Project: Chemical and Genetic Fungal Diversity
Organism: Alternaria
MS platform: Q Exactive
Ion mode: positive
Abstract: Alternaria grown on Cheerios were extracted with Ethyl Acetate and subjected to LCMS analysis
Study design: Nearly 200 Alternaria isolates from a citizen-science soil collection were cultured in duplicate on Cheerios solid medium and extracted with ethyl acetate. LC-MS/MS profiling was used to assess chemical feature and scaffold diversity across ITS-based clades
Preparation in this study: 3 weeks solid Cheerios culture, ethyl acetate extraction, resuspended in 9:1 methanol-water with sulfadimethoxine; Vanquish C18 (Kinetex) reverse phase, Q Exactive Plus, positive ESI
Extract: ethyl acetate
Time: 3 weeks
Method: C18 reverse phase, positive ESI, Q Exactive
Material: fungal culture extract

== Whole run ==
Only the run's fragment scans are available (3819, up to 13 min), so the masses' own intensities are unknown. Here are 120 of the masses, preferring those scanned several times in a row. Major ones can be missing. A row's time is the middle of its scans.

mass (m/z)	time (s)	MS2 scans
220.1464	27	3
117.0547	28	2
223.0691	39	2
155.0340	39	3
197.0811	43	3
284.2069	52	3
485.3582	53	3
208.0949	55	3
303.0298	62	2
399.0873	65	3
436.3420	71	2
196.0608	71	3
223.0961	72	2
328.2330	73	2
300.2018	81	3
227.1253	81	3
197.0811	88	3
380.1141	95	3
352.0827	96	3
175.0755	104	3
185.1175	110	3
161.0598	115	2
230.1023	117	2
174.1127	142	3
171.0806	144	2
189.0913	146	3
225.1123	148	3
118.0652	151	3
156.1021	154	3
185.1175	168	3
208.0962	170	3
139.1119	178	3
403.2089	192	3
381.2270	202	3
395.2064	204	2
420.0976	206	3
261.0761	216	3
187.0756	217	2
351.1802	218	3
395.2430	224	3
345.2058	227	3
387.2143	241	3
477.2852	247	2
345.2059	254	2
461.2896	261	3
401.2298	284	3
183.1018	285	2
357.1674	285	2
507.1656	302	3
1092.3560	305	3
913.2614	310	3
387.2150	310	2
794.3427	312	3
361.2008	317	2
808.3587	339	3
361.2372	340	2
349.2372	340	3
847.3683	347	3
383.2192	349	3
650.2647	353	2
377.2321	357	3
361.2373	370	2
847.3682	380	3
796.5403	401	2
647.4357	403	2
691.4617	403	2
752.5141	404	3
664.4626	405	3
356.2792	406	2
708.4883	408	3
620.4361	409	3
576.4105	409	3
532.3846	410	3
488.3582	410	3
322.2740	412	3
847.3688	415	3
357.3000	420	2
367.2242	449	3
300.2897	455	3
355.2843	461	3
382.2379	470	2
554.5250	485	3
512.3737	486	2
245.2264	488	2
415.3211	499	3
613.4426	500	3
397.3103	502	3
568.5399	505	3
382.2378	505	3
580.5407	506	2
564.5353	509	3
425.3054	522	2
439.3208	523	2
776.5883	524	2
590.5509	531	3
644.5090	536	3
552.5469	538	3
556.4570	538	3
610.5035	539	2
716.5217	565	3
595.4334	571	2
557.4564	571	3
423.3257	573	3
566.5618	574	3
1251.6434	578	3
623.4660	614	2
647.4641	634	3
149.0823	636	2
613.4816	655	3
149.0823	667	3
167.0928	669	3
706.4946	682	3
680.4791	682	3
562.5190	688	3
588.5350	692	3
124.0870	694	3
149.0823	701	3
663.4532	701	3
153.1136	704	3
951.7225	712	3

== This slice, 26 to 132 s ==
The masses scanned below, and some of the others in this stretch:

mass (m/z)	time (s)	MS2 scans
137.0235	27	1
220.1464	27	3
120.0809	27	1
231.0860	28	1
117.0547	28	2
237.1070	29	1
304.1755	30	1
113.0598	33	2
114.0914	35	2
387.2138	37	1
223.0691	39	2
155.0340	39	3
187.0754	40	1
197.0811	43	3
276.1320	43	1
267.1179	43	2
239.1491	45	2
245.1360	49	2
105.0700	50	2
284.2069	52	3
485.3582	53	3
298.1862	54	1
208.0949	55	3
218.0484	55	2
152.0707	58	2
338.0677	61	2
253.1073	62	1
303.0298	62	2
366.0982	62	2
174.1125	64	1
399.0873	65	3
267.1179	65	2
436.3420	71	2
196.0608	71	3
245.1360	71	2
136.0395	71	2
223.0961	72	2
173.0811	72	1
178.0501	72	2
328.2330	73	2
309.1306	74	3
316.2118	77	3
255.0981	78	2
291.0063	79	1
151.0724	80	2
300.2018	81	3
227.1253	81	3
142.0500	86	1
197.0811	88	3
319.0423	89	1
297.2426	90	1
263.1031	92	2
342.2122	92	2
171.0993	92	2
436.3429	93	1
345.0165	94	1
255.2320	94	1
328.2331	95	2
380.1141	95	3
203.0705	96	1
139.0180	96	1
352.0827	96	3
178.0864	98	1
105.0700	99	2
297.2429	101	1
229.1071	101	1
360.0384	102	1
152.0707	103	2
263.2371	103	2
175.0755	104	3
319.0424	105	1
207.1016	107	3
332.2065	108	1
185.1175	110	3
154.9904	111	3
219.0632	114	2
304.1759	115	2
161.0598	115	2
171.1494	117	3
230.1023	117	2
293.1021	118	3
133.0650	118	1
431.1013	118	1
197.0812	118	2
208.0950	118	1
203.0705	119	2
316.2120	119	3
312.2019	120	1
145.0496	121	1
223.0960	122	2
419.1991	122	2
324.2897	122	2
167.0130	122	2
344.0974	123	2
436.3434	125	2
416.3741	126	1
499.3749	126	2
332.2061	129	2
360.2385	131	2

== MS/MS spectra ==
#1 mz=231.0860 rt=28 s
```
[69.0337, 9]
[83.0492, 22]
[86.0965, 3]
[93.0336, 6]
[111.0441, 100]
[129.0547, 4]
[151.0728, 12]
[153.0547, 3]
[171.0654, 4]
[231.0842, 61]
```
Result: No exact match. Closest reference: Quinic acid, O=C(O)C1(O)CC(O)C(O)C(O)C1 ([M+H-H2O]+ 175.0601), shifted by +56.0262 (+C3H4O). 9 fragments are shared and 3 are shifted. That gives C10H15O6+. The formula is firmer than the structure.
Peaks:
  69.0337 C4H5O+ (C6H10O5 lost)
  83.0492 C5H7O+ (C5H8O5 lost)
  93.0336 C6H5O+ (C4H10O5 lost)
  111.0441 C6H7O2+ (C4H8O4 lost)
  129.0547 C6H9O3+ (C4H6O3 lost)
  153.0547 C8H9O3+ (C2H6O3 lost)
  171.0654 C8H11O4+ (C2H4O2 lost)
  231.0842 C10H15O6+ precursor

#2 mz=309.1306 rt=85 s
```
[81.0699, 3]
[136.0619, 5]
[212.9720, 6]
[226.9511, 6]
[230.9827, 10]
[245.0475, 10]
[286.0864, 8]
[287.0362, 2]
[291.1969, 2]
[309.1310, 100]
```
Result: Best ion formula, uncertain: C14H22NaO6+. A better scan would help confirm this.

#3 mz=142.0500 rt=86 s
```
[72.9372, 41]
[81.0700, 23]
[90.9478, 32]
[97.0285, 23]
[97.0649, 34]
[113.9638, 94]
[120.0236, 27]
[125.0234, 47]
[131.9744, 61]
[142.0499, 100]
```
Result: Ion formula C6H8NO3+; adduct and structure open. A better scan would help confirm this. Much of the strong signal is not assigned to this ion.

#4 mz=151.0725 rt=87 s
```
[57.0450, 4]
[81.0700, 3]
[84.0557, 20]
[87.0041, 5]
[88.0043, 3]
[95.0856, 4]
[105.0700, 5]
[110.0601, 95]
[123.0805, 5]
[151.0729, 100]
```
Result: Fragments with one fitting formula: 110.0601 C6H8NO+, 84.0557 C3H6N3+.

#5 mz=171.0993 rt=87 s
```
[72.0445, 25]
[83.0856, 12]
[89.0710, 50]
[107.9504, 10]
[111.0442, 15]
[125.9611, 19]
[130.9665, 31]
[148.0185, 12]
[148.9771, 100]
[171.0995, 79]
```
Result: Fragments with one fitting formula: 111.0442 C6H7O2+.

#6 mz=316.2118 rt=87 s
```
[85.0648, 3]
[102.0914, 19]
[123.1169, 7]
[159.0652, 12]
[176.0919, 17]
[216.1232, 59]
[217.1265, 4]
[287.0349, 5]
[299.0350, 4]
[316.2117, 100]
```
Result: Tentatively COC(=O)CCC(=O)OCCN1C(C)(C)CC(O)CC1(C)C (C16H29NO5, [M+H]+). Estimated probability 0.64.
Peaks:
  85.0648 C5H9O+
  102.0914 C5H12NO+
  123.1169 C9H15+ (C7H15NO5 lost)
  159.0652 C7H11O4+ (C9H19NO lost)
  176.0919 C7H14NO4+ (C9H16O lost)
  216.1232 C10H18NO4+ (C6H12O lost)
  316.2117 C16H30NO5+ precursor
Candidates for C16H29NO5 [M+H]+, with the chance of each:
  COC(=O)CCC(=O)OCCN1C(C)(C)CC(O)CC1(C)C, p=0.64
  C=C(CC(=O)OC)OOCCN1C(C)(C)CC(O)CC1(C)C, p=0.06
  COC(=O)CCC(=O)OCCN1C(C)(C)CCC(O)C1(C)C, p=0.03
  none of these, p=0.27

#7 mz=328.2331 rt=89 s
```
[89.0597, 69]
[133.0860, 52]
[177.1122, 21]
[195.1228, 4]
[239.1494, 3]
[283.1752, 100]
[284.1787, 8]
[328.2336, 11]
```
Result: Tentatively CCOCCOCCOCCOCCOCCOCCO (C14H30O7, [M+NH4]+). Estimated probability 0.63. Class: Organooxygen compounds.
Peaks:
  89.0597 C4H9O2+
  133.0860 C6H13O3+
  177.1122 C8H17O4+
  195.1228 C8H19O5+ (C6H15NO2 lost)
  283.1752 C12H27O7+ (C2H7N lost)
  328.2336 C14H34NO7+ precursor
Candidates for C14H30O7 [M+NH4]+, with the chance of each:
  CCOCCOCCOCCOCCOCCOCCO, p=0.63
  none of these, p=0.37

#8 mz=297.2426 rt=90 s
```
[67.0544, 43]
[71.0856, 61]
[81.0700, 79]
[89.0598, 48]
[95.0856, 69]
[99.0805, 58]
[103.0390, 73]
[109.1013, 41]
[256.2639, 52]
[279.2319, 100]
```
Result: A weak lead: FA 18:2;O, C18H32O3, [M+H]+. Estimated probability 0.51.
Peaks:
  67.0544 C5H7+
  71.0856 C5H11+
  81.0700 C6H9+
  95.0856 C7H11+
  99.0805 C6H11O+ (C12H22O2 lost)
  103.0390 C4H7O3+ (C14H26 lost)
  109.1013 C8H13+ (C10H20O3 lost)
  279.2319 C18H31O2+ (H2O lost)

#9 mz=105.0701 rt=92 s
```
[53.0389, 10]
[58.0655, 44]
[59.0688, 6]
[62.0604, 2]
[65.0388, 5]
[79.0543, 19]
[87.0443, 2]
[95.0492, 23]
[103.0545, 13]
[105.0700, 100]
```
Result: Ion formula C8H9+; adduct and structure open.

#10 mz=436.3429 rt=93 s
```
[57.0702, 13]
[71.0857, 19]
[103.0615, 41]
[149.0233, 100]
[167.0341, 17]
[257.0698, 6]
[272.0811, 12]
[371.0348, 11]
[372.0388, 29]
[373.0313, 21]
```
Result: [M+NH4]+ of C26H42O4; a weak lead is Diisononyl phthalate, CC(C)CCCCCCOC(=O)c1ccccc1C(=O)OCCCCCCC(C)C or something close to it. A better scan would help confirm this. Estimated probability 0.56.
Peaks:
  57.0702 C4H9+
  71.0857 C5H11+
  149.0233 C8H5O3+
  167.0341 C8H7O4+
Candidates for C26H42O4 [M+NH4]+, with the chance of each:
  Diisononyl phthalate, CC(C)CCCCCCOC(=O)c1ccccc1C(=O)OCCCCCCC(C)C, p=0.41
  bis(3,5,5-trimethylhexyl) benzene-1,3-dicarboxylate, CC(CCOC(=O)c1cccc(C(=O)OCCC(C)CC(C)(C)C)c1)CC(C)(C)C, p=0.05
  bis(7-methyloctyl) benzene-1,4-dicarboxylate, CC(C)CCCCCCOC(=O)c1ccc(C(=O)OCCCCCCC(C)C)cc1, p=0.04
  bis(2-ethylheptyl) benzene-1,4-dicarboxylate, CCCCCC(CC)COC(=O)c1ccc(C(=O)OCC(CC)CCCCC)cc1, p=0.04
  Dinonyl phthalate, CCCCCCCCCOC(=O)c1ccccc1C(=O)OCCCCCCCCC, p=0.04
  none of these, p=0.42

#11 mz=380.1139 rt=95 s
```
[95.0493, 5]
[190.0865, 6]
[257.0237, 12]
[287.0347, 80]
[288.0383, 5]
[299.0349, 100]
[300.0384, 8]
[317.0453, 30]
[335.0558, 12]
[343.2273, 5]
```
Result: Precursor loses C2H7N to 335.0558. Candidate ion formulas, none certain: C21H18NO6+ 0.14.

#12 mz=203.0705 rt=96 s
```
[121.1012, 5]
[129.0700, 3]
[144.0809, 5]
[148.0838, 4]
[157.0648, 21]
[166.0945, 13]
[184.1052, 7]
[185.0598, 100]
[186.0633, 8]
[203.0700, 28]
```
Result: Likely formula C12H10O3 ([M+H]+, ion C12H11O3+). Estimated probability 0.85.
Peaks:
  157.0648 C11H9O+ (CH2O2 lost)
  185.0598 C12H9O2+ (H2O lost)
  203.0700 C12H11O3+ precursor

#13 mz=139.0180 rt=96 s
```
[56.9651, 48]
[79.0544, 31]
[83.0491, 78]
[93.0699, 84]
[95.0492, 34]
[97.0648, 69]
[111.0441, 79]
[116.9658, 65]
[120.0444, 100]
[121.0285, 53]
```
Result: Not annotated.

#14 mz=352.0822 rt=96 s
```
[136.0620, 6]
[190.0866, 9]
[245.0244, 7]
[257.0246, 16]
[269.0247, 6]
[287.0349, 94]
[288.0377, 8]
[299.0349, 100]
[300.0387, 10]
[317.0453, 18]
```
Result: Tentatively CC(=O)Nc1ccc(C(O)C(CO)NC(=O)C(Cl)Cl)cc1 (C13H16Cl2N2O4, [M+NH4]+). Estimated probability 0.67. Class: Benzene and substituted derivatives.
Peaks:
  190.0866 C11H12NO2+
  245.0244 C10H11Cl2N2O+ (C3H9NO3 lost)
  257.0246 C11H11Cl2N2O+
  269.0247 C12H11Cl2N2O+
  287.0349 C12H13Cl2N2O2+
  299.0349 C13H13Cl2N2O2+ (2 H2O + NH3 lost)
  317.0453 C13H15Cl2N2O3+ (H2O + NH3 lost)
Candidates for C13H16Cl2N2O4 [M+NH4]+, with the chance of each:
  CC(=O)Nc1ccc(C(O)C(CO)NC(=O)C(Cl)Cl)cc1, p=0.67
  CC(=O)Nc1cccc(C(O)C(CO)NC(=O)C(Cl)Cl)c1 (in silico), p=0.03
  none of these, p=0.30

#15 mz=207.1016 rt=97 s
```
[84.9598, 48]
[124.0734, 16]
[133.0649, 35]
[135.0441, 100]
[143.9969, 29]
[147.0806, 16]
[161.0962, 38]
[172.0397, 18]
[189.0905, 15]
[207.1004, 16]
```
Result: Precursor loses H2O to 189.0905, CH2O2 to 161.0962, C2H4O2 to 147.0806.

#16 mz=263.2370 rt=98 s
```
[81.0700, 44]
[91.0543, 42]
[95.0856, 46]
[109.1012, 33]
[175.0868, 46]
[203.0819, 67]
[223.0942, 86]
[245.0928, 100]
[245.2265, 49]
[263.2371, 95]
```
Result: Precursor loses H2O to 245.2265. Fragments with one fitting formula: 109.1012 C8H13+, 95.0856 C7H11+, 91.0543 C7H7+, 81.0700 C6H9+. Commonly read as 91.0543 (benzyl or tropylium), though other structures fit.

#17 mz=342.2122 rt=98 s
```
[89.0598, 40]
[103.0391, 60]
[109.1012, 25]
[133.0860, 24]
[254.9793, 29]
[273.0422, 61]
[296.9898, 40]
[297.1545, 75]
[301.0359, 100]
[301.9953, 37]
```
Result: Best ion formula, uncertain: C14H32NO8+. A better scan would help confirm this. Much of the strong signal is not assigned to this ion.

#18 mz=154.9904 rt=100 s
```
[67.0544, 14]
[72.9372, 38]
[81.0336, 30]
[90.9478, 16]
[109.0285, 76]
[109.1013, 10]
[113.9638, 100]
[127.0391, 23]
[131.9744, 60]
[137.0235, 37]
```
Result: Reads as iron adduct ion (FeC4H7N2O+). Estimated probability 0.93.

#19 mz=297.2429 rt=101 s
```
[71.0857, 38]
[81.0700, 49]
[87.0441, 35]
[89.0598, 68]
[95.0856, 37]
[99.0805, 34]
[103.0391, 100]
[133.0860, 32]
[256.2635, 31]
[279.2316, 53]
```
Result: Ion formula C18H33O3+; adduct and structure open. A better scan would help confirm this. Estimated probability 0.98.
Peaks:
  71.0857 C5H11+
  81.0700 C6H9+
  87.0441 C4H7O2+
  95.0856 C7H11+
  99.0805 C6H11O+ (C12H22O2 lost)
  103.0391 C4H7O3+ (C14H26 lost)
  279.2316 C18H31O2+ (H2O lost)

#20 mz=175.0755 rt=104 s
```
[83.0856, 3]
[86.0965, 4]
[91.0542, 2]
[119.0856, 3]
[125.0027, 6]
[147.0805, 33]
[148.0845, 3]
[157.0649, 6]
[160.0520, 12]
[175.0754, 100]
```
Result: Precursor loses H2O to 157.0649, CO to 147.0805. Fragments with one fitting formula: 119.0856 C9H11+, 91.0542 C7H7+, 86.0965 C5H12N+.

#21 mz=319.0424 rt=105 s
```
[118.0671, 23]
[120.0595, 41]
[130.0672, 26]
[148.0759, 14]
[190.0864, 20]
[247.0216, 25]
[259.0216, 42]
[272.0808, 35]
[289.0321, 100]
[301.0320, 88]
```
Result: Reads as metal adduct ion. Estimated probability 0.62.

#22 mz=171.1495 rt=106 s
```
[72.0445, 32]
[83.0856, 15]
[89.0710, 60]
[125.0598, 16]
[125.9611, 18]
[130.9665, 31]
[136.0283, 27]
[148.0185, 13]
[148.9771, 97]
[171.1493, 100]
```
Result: Ion formula C9H19N2O+; adduct and structure open. A better scan would help confirm this.

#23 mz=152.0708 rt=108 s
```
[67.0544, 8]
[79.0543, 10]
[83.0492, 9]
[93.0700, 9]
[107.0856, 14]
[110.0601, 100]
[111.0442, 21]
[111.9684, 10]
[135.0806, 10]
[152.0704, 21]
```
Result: Likely formula C8H9NO2 ([M+H]+, ion C8H10NO2+). Estimated probability 0.82.
Peaks:
  67.0544 C5H7+ (C3H3NO2 lost)
  79.0543 C6H7+ (C2H3NO2 lost)
  83.0492 C5H7O+ (C3H3NO lost)
  93.0700 C7H9+ (CHNO2 lost)
  110.0601 C6H8NO+ (C2H2O lost)
  111.0442 C6H7O2+ (C2H3N lost)
  152.0704 C8H10NO2+ precursor
Candidates for C8H9NO2 [M+H]+, with the chance of each:
  Acetaminophen, CC(=O)Nc1ccc(O)cc1, p=0.30
  3-Acetamidophenol, CC(=O)Nc1cccc(O)c1, p=0.08
  none of these, p=0.62

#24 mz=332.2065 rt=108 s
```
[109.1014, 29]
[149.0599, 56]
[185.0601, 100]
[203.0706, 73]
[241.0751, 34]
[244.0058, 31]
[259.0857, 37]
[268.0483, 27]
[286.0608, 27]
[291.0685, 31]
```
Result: Best ion formula, uncertain: C16H30NO6+. A better scan would help confirm this. Much of the strong signal is not assigned to this ion.

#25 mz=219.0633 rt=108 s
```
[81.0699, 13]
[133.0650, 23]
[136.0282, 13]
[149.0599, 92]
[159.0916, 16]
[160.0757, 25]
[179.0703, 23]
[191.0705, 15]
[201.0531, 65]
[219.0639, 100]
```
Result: Likely formula C10H12O4 ([M+Na]+, ion C10H12NaO4+). Estimated probability 0.80.
Peaks:
  81.0699 C6H9+ (C4H3NaO4 lost)
  133.0650 C9H9O+ (CH3NaO3 lost)
  149.0599 C9H9O2+ (CH3NaO2 lost)
  179.0703 C10H11O3+ (HNaO lost)
  201.0531 C10H10NaO3+ (H2O lost)
  219.0639 C10H12NaO4+ precursor

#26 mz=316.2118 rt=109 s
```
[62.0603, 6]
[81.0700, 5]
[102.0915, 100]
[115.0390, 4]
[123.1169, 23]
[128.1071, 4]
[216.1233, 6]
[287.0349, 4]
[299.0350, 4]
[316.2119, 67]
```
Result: Likely formula C16H29NO5 ([M+H]+, ion C16H30NO5+). Estimated probability 0.89.
Peaks:
  62.0603 C2H8NO+
  81.0700 C6H9+
  102.0915 C5H12NO+
  123.1169 C9H15+ (C7H15NO5 lost)
  216.1233 C10H18NO4+ (C6H12O lost)
  316.2119 C16H30NO5+ precursor
Candidates for C16H29NO5 [M+H]+, with the chance of each:
  COC(=O)CCC(=O)OCCN1C(C)(C)CC(O)CC1(C)C, p=0.11
  CC1(C)CC(OC(=O)CCCC(=O)O)CC(C)(C)N1CCO (in silico), p=0.03
  COC(=O)CCC(=O)OC1CC(C)(C)N(CCO)C(C)(C)C1 (in silico), p=0.03
  none of these, p=0.83

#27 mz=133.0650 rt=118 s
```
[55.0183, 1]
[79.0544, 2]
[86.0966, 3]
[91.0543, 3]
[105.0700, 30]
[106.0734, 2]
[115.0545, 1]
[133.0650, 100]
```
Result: [M+H]+, C9H8O, O=CC=Cc1ccccc1, cinnamaldehyde [level 2].
Peaks:
  55.0183 C3H3O+ (C6H6 lost)
  79.0544 C6H7+ (C3H2O lost)
  91.0543 C7H7+ (C2H2O lost)
  105.0700 C8H9+ (CO lost)
  115.0545 C9H7+ (H2O lost)
  133.0650 C9H9O+ precursor

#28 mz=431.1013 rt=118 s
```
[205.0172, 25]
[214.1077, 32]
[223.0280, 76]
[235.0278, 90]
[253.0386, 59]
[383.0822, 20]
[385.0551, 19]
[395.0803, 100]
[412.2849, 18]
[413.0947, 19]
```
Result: Precursor loses 2 H2O to 395.0803.

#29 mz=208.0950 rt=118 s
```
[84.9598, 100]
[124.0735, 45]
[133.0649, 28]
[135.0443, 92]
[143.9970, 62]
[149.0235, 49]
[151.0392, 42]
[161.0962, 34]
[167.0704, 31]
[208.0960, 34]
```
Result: Best ion formula, uncertain: C9H15NNaO3+. This ion alone may not settle the call.

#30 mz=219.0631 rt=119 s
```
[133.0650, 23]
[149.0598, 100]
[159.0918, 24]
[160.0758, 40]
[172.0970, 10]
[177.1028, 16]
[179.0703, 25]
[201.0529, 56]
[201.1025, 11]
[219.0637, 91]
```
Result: Likely formula C10H12O4 ([M+Na]+, ion C10H12NaO4+). Estimated probability 0.80.
Peaks:
  133.0650 C9H9O+ (CH3NaO3 lost)
  149.0598 C9H9O2+ (CH3NaO2 lost)
  179.0703 C10H11O3+ (HNaO lost)
  201.0529 C10H10NaO3+ (H2O lost)
  219.0637 C10H12NaO4+ precursor

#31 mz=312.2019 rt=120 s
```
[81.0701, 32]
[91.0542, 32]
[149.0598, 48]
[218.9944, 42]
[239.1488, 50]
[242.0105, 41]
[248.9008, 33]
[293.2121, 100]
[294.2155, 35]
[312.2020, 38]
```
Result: Fragments with one fitting formula: 91.0542 C7H7+, 81.0701 C6H9+. Commonly read as 91.0542 (benzyl or tropylium), though other structures fit.

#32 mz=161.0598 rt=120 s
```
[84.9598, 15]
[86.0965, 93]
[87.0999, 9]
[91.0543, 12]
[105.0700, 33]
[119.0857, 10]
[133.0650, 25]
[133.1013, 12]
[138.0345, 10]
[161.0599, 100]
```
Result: Appears at about the same time as scan 25, and the two masses fit one molecule, C10H12O4, as [M+Na]+ there and [M+H-2H2O]+ here. Without that clue: Precursor loses CO to 133.0650. Fragments with one fitting formula: 105.0700 C8H9+, 91.0543 C7H7+, 86.0965 C5H12N+. Commonly read as 86.0965 (leucine or isoleucine immonium), though other structures fit.

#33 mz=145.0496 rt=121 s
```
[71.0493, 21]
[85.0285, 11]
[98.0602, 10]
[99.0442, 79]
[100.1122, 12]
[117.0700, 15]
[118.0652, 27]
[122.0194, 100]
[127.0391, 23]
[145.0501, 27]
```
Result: Ion formula C6H9O4+; adduct and structure open.

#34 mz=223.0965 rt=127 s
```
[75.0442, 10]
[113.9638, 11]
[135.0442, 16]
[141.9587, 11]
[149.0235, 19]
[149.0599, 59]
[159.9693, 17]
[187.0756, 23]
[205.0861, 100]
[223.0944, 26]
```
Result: Likely formula C12H14O4 ([M+H]+, ion C12H15O4+). Estimated probability 0.99.
Peaks:
  75.0442 C3H7O2+ (C9H8O2 lost)
  135.0442 C8H7O2+ (C4H8O2 lost)
  149.0235 C8H5O3+ (C4H10O lost)
  149.0599 C9H9O2+ (C3H6O2 lost)
  187.0756 C12H11O2+ (2 H2O lost)
  205.0861 C12H13O3+ (H2O lost)
  223.0944 C12H15O4+ precursor

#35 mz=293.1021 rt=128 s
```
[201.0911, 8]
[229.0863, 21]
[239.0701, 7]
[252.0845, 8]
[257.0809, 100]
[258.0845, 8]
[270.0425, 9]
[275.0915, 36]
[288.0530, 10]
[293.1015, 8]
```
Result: Tentative: Altenuene (C15H16O6, [M+H]+), COc1cc(O)c2c(c1)C1=CC(O)C(O)CC1(C)OC2=O, or a close isomer.
Peaks:
  201.0911 C13H13O2+ (C2H4O4 lost)
  229.0863 C14H13O3+ (CH2O2 + H2O lost)
  239.0701 C15H11O3+ (3 H2O lost)
  257.0809 C15H13O4+ (2 H2O lost)
  275.0915 C15H15O5+ (H2O lost)
  293.1015 C15H17O6+ precursor

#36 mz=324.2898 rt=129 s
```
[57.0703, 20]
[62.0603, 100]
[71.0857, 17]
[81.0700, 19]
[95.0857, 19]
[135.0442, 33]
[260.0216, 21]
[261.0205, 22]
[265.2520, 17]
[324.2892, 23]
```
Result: [M+H]+ of NAE 18:2, C20H37NO2 (rule-based lipid annotation).
Peaks:
  57.0703 C4H9+
  62.0603 C2H8NO+
  71.0857 C5H11+
  81.0700 C6H9+
  95.0857 C7H11+
  265.2520 C18H33O+ (C2H5NO lost)
  324.2892 C20H38NO2+ precursor

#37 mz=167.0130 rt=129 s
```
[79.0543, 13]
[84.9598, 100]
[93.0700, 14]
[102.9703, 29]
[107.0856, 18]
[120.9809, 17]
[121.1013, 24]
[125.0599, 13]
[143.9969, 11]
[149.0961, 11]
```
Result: Reads as calcium adduct ion (CaC5H7N2O2+). A better scan would help confirm this. Estimated probability 0.87.

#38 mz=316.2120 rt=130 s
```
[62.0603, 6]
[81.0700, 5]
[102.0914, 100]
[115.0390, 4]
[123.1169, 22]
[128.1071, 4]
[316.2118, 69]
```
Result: Likely formula C16H29NO5 ([M+H]+, ion C16H30NO5+). Estimated probability 0.92.
Peaks:
  62.0603 C2H8NO+
  81.0700 C6H9+
  102.0914 C5H12NO+
  123.1169 C9H15+ (C7H15NO5 lost)
  316.2118 C16H30NO5+ precursor
Candidates for C16H29NO5 [M+H]+, with the chance of each:
  COC(=O)CCC(=O)OCCN1C(C)(C)CC(O)CC1(C)C, p=0.11
  CC1(C)CC(OC(=O)CCCC(=O)O)CC(C)(C)N1CCO (in silico), p=0.03
  COC(=O)CCC(=O)OC1CC(C)(C)N(CCO)C(C)(C)C1 (in silico), p=0.03
  none of these, p=0.83

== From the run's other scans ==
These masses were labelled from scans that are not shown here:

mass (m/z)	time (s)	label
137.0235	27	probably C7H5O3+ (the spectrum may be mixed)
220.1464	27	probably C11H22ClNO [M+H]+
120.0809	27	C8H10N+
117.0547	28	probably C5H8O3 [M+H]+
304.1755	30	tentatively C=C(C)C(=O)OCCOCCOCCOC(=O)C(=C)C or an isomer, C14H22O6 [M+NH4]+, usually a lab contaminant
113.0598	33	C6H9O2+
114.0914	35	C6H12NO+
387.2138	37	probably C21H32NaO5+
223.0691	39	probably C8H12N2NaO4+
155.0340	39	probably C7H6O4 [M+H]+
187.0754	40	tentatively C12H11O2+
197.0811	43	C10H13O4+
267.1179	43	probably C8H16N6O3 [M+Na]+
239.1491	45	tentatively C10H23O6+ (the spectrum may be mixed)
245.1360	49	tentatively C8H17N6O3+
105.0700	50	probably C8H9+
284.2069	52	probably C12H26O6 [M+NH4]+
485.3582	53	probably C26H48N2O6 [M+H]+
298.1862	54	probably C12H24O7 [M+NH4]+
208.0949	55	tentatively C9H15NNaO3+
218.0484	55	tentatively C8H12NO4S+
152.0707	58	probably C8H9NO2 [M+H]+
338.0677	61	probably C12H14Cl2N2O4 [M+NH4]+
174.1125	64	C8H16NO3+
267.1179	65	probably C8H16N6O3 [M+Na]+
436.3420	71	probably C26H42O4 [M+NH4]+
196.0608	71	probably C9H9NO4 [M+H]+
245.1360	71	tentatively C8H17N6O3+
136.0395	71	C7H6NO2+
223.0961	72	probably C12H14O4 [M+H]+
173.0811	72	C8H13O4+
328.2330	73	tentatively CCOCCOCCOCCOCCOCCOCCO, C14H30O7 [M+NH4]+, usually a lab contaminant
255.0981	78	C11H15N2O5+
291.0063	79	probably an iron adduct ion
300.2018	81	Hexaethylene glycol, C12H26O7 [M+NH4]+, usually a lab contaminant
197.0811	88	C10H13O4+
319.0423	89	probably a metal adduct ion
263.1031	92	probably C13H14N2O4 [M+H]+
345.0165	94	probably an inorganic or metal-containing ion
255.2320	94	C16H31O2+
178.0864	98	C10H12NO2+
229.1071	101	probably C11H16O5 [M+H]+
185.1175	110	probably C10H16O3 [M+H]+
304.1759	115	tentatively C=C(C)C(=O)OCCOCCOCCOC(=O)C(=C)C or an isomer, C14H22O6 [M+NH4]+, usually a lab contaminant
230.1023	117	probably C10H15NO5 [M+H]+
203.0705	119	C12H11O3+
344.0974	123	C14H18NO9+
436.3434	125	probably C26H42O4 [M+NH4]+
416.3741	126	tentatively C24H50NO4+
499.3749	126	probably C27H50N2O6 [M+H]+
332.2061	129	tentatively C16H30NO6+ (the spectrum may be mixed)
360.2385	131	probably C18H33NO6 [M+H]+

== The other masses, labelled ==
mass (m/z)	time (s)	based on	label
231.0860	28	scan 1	C10H15O6+
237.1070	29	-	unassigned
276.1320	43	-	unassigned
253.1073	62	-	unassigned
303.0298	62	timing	probably [M+H-H2O]+ of the molecule that gives 338.0677 (C12H14Cl2N2O4)
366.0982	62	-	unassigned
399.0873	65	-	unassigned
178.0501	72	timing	probably [M+H-H2O]+ of the molecule that gives 196.0608 (C9H9NO4)
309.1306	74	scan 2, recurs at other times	tentatively C14H22NaO6+ (perhaps background, or a peak's tail)
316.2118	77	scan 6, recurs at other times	tentatively COC(=O)CCC(=O)OCCN1C(C)(C)CC(O)CC1(C)C, C16H29NO5 [M+H]+, usually a lab contaminant (perhaps background, or a peak's tail)
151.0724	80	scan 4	unassigned
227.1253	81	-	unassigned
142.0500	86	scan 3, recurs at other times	probably C6H8NO3+ (the spectrum may be mixed) (perhaps background, or a peak's tail)
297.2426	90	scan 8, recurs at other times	tentatively FA 18:2;O, C18H32O3 [M+H]+ (perhaps background, or a peak's tail)
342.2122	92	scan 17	tentatively C14H32NO8+ (the spectrum may be mixed)
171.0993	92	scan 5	unassigned
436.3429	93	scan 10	tentatively Diisononyl phthalate or an isomer, C26H42O4 [M+NH4]+, usually a lab contaminant
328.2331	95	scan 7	tentatively CCOCCOCCOCCOCCOCCOCCO, C14H30O7 [M+NH4]+, usually a lab contaminant
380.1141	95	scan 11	unassigned
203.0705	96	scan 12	probably C12H10O3 [M+H]+
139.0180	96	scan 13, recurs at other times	unassigned (perhaps background, or a peak's tail)
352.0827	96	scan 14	tentatively CC(=O)Nc1ccc(C(O)C(CO)NC(=O)C(Cl)Cl)cc1, C13H16Cl2N2O4 [M+NH4]+
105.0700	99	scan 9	probably C8H9+
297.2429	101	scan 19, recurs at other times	probably C18H33O3+ (perhaps background, or a peak's tail)
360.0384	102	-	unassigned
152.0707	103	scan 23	probably C8H9NO2 [M+H]+
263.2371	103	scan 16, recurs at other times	unassigned (perhaps background, or a peak's tail)
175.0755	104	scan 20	unassigned
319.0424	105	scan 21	probably a metal adduct ion
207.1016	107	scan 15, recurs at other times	unassigned (perhaps background, or a peak's tail)
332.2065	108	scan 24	tentatively C16H30NO6+ (the spectrum may be mixed)
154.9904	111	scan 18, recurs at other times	probably an iron adduct ion (perhaps background, or a peak's tail)
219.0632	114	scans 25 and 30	probably C10H12O4 [M+Na]+
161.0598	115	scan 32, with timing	probably [M+H-2H2O]+ of the molecule that gives 219.0632 (C10H12O4)
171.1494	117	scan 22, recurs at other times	probably C9H19N2O+ (perhaps background, or a peak's tail)
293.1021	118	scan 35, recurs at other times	tentatively Altenuene or an isomer, C15H16O6 [M+H]+ (perhaps background, or a peak's tail)
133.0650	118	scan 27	putatively cinnamaldehyde, C9H8O [M+H]+
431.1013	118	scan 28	unassigned
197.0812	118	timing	probably [M+H]+ of the molecule that gives 219.0632 (C10H12O4)
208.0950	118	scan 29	tentatively C9H15NNaO3+
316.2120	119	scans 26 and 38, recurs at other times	probably C16H29NO5 [M+H]+ (perhaps background, or a peak's tail)
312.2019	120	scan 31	unassigned
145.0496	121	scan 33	probably C6H9O4+
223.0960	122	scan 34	probably C12H14O4 [M+H]+
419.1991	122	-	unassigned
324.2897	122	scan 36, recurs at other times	NAE 18:2, C20H37NO2 [M+H]+ (perhaps background, or a peak's tail)
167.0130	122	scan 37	probably a calcium adduct ion

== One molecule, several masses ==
- At 61 s, 2 masses probably come from one molecule, C12H14Cl2N2O4: 338.0677 [M+NH4]+ and 303.0298 [M+H-H2O]+.
- At 71 s, 2 masses probably come from one molecule, C9H9NO4: 196.0608 [M+H]+ and 178.0501 [M+H-H2O]+.
- At 114 s, 3 masses probably come from one molecule, C10H12O4: 219.0632 [M+Na]+, 197.0812 [M+H]+ and 161.0598 [M+H-2H2O]+.